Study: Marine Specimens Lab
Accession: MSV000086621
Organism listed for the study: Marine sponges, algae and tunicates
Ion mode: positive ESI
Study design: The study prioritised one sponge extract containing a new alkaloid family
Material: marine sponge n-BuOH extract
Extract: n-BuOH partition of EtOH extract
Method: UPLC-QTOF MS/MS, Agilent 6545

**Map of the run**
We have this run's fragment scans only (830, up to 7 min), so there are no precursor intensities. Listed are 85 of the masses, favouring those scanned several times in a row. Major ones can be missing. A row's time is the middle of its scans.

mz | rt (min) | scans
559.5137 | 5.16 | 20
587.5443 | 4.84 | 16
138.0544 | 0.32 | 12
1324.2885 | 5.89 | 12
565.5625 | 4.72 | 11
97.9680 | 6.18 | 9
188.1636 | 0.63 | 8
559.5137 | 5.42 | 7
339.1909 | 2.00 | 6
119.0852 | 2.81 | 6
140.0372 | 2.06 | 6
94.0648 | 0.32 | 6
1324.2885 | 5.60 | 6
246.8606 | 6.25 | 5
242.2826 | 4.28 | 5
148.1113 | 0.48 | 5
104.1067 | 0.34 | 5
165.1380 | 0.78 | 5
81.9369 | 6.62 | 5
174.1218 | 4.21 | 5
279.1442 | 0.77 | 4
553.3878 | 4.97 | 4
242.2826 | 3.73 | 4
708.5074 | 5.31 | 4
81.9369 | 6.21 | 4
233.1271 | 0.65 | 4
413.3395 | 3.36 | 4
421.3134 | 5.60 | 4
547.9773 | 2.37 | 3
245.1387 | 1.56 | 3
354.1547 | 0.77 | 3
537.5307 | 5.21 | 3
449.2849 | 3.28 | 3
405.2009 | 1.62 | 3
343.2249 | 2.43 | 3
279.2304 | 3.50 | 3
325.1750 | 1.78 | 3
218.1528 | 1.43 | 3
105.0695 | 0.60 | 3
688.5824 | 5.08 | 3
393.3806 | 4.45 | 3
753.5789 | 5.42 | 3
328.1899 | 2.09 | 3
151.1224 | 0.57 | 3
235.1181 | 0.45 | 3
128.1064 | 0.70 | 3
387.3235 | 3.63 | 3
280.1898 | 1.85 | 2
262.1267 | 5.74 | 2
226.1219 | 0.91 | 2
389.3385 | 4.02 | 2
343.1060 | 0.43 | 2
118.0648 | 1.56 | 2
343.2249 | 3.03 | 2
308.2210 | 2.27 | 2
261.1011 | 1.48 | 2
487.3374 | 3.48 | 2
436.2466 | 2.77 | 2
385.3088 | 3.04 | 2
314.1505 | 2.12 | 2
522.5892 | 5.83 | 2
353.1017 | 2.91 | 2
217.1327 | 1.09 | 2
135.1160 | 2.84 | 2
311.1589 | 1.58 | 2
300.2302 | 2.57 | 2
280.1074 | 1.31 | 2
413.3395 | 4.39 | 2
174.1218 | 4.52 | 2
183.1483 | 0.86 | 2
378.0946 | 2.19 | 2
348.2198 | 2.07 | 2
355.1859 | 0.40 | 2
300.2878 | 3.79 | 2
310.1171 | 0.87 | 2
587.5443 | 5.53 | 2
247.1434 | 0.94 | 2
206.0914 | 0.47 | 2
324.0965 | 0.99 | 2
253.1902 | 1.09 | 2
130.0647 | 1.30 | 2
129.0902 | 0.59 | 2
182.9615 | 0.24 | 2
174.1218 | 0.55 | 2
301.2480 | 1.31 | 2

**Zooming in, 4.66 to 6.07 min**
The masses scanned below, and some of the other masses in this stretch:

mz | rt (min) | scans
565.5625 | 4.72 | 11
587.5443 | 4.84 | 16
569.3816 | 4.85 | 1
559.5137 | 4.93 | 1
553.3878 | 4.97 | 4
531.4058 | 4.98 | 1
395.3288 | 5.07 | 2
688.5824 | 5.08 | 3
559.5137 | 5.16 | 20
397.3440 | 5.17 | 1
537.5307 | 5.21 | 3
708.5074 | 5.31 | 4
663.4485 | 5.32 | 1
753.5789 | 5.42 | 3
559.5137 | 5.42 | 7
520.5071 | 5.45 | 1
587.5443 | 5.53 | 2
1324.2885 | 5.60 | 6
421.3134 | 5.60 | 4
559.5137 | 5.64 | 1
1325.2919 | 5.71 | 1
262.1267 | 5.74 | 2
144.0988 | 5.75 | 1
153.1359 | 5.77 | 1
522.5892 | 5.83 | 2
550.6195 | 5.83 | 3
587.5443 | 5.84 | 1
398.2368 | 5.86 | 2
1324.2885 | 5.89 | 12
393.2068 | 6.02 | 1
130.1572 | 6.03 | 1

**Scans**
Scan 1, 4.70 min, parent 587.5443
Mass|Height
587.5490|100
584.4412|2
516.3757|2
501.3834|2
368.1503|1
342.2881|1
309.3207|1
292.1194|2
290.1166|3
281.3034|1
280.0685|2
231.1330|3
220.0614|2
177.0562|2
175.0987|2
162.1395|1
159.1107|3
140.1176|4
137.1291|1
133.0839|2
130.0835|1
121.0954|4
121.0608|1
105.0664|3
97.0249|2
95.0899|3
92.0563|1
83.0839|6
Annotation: Composition C36H72N2NaO2+; not identified further. This ion alone may not settle the call.

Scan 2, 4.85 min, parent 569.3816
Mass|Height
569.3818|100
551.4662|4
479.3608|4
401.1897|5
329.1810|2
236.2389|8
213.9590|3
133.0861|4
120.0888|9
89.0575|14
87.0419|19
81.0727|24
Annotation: Composition C30H58NaO6S+; not identified further. This ion alone may not settle the call.

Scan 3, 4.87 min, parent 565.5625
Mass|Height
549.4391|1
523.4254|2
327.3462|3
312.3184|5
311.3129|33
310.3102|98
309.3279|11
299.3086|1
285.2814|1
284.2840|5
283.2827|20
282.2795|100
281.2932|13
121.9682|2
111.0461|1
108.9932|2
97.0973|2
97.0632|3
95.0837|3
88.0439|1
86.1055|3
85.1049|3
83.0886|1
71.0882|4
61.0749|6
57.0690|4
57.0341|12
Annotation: [M+H]+ of C36H72N2O2; probably N-[2-(hexadecanoylamino)ethyl]octadecanamide, CCCCCCCCCCCCCCCCCC(=O)NCCNC(=O)CCCCCCCCCCCCCCC or a near isomer.
Assigned peaks: 57.0341 C3H5O+; 61.0749 C2H9N2+; 281.2932 C18H37N2+; 282.2795 C18H36NO+; 309.3279 C20H41N2+; 310.3102 C20H40NO+

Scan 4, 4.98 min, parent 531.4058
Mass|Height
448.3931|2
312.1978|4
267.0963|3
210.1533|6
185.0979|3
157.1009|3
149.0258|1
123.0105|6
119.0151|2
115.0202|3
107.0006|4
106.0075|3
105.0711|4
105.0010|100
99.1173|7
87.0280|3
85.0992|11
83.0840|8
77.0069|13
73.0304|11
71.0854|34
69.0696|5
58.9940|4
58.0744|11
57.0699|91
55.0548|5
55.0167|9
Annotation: [M+H]+ of C30H58O5S; probably CCCCCCCCCCCCOC(=O)CCSCCC(=O)OCCCCCCC(O)CCCCC or a near isomer.
Assigned peaks: 55.0167 C3H3O+; 55.0548 C4H7+; 57.0699 C4H9+; 58.9940 C2H3S+; 69.0696 C5H9+; 71.0854 C5H11+; 77.0069 C2H5OS+; 83.0840 C6H11+; 99.1173 C7H15+; 105.0010 C3H5O2S+; 105.0711 C8H9+; 123.0105 C3H7O3S+

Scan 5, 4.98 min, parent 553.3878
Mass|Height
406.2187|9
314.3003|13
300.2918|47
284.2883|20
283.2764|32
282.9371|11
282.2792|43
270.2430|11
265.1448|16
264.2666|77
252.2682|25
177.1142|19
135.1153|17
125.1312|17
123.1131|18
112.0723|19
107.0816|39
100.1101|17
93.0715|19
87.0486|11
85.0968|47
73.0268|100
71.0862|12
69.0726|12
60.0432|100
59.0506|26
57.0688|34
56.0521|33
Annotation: Appears at about the same time as scan 4, and together they fit one molecule, C30H58O5S, as [M+H]+ there and [M+Na]+ here. That would make the ion C30H58NaO5S+.

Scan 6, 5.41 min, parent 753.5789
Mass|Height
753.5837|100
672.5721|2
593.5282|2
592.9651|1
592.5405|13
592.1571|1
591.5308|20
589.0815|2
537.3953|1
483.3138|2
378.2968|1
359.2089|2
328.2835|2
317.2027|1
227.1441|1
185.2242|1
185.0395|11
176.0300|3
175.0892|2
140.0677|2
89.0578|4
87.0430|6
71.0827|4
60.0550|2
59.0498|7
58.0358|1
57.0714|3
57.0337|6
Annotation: Precursor loses C6H10O5 to 591.5308. Small ions: 87.0430 C4H7O2+, 59.0498 C3H7O+, 57.0337 C3H5O+.

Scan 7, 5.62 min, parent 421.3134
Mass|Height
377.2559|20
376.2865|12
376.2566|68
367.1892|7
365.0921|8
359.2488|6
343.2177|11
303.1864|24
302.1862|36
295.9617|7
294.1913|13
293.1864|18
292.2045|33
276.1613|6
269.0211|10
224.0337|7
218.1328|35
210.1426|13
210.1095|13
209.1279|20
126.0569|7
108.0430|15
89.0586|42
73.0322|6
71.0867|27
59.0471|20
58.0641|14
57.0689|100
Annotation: Precursor loses C2H7N to 376.2566. Small ions: 89.0586 C4H9O2+, 71.0867 C5H11+, 58.0641 C3H8N+, 57.0689 C4H9+.

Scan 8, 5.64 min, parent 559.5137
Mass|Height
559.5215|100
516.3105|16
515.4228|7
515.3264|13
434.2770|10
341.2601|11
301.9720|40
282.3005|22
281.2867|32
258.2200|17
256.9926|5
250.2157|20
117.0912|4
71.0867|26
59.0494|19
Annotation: Small ions: 71.0867 C5H11+, 59.0494 C3H7O+.

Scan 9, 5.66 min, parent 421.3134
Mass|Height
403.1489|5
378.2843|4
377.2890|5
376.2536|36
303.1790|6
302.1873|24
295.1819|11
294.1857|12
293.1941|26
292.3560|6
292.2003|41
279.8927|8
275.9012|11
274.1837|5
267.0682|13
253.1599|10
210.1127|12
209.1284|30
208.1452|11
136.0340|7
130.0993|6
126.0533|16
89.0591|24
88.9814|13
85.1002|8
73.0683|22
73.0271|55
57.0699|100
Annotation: Small ions: 89.0591 C4H9O2+, 85.1002 C6H13+, 73.0271 C3H5O2+, 57.0699 C4H9+.

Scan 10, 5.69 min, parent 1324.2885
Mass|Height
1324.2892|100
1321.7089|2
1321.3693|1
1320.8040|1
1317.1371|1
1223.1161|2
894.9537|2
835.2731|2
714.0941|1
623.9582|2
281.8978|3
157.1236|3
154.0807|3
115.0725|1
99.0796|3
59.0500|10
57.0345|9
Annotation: Small ions: 157.1236 C9H17O2+, 59.0500 C3H7O+, 57.0345 C3H5O+.

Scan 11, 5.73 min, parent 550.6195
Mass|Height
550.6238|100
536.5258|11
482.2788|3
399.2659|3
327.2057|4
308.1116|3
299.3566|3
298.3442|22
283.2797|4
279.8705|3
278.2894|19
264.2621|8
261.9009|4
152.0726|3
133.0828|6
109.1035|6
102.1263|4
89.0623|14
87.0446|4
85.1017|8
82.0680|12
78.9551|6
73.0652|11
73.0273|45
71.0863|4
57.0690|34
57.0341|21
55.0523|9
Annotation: Small ions: 102.1263 C6H16N+, 87.0446 C4H7O2+, 85.1017 C6H13+, 73.0273 C3H5O2+, 71.0863 C5H11+, 57.0690 C4H9+, 57.0341 C3H5O+.

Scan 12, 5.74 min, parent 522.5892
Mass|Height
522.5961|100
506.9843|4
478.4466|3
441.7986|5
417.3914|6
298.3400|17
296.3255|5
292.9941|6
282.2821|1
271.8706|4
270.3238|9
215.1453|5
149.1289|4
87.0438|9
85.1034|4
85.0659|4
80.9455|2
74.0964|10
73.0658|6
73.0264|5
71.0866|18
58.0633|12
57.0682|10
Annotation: Small ions: 87.0438 C4H7O2+, 85.0659 C5H9O+, 74.0964 C4H12N+, 73.0658 C4H9O+, 71.0866 C5H11+.

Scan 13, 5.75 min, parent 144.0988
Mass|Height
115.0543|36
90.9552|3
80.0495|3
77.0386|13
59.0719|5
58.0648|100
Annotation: Not annotated.

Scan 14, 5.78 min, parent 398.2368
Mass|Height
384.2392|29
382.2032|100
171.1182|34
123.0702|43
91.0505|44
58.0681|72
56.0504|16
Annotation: Best ion formula, uncertain: C21H33N3NaO3+. This ion alone may not settle the call.

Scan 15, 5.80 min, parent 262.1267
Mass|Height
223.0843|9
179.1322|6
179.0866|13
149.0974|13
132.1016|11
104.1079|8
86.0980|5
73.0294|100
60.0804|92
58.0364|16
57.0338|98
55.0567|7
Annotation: Best ion formula, uncertain: C11H20NO6+.
Assigned peaks: 57.0338 C3H5O+; 60.0804 C3H10N+; 73.0294 C3H5O2+; 104.1079 C5H14NO+; 132.1016 C6H14NO2+; 149.0974 C10H13O+

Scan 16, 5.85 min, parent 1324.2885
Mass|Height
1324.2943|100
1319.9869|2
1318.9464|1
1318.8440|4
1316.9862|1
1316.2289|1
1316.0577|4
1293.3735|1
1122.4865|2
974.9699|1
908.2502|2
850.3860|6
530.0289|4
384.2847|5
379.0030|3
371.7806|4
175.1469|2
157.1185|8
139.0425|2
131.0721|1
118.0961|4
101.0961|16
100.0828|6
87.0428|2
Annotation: Small ions: 118.0961 C4H12N3O+, 87.0428 C4H7O2+.

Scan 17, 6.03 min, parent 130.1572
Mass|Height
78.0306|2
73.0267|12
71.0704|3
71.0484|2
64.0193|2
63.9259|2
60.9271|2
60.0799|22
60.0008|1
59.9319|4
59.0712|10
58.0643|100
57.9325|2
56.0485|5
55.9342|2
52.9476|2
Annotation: Small ions: 60.0799 C3H10N+, 58.0643 C3H8N+.

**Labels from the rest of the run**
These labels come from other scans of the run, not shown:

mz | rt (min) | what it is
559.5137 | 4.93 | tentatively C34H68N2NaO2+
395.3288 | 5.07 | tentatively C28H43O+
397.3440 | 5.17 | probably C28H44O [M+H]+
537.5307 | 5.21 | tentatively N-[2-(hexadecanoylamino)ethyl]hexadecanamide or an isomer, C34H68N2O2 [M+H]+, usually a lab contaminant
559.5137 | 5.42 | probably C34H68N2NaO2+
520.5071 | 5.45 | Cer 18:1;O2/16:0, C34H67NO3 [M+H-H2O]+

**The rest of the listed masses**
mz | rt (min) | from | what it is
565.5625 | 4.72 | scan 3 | likely N-[2-(hexadecanoylamino)ethyl]octadecanamide or an isomer, C36H72N2O2 [M+H]+, usually a lab contaminant
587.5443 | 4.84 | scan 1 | probably C36H72N2NaO2+
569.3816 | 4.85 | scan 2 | probably C30H58NaO6S+
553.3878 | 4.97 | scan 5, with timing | probably [M+Na]+ of the molecule that gives 531.4058 (likely CCCCCCCCCCCCOC(=O)CCSCCC(=O)OCCCCCCC(O)CCCCC or an isomer), usually a lab contaminant
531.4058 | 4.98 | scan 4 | likely CCCCCCCCCCCCOC(=O)CCSCCC(=O)OCCCCCCC(O)CCCCC or an isomer, C30H58O5S [M+H]+, usually a lab contaminant
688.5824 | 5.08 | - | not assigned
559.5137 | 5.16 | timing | probably [M+Na]+ of the molecule that gives 537.5307 (tentatively N-[2-(hexadecanoylamino)ethyl]hexadecanamide or an isomer), usually a lab contaminant
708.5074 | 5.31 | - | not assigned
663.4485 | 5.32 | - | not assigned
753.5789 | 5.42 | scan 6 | not assigned
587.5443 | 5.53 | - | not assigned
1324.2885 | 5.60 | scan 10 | not assigned
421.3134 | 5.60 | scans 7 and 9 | not assigned
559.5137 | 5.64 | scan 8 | not assigned
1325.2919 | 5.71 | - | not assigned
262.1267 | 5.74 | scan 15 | tentatively C11H20NO6+
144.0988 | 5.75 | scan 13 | not assigned
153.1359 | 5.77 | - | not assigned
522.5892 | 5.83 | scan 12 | not assigned
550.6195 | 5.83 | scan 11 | not assigned
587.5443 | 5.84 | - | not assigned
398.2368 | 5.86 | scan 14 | tentatively C21H33N3NaO3+
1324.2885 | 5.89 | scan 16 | not assigned
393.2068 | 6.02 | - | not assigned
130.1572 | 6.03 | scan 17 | not assigned

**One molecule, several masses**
- At 4.98 min, 2 masses probably come from one molecule, likely CCCCCCCCCCCCOC(=O)CCSCCC(=O)OCCCCCCC(O)CCCCC or an isomer (C30H58O5S), usually a lab contaminant: 531.4058 [M+H]+ and 553.3878 [M+Na]+.
- At 5.21 min, 2 masses probably come from one molecule, tentatively N-[2-(hexadecanoylamino)ethyl]hexadecanamide or an isomer (C34H68N2O2), usually a lab contaminant: 537.5307 [M+H]+ and 559.5137 [M+Na]+.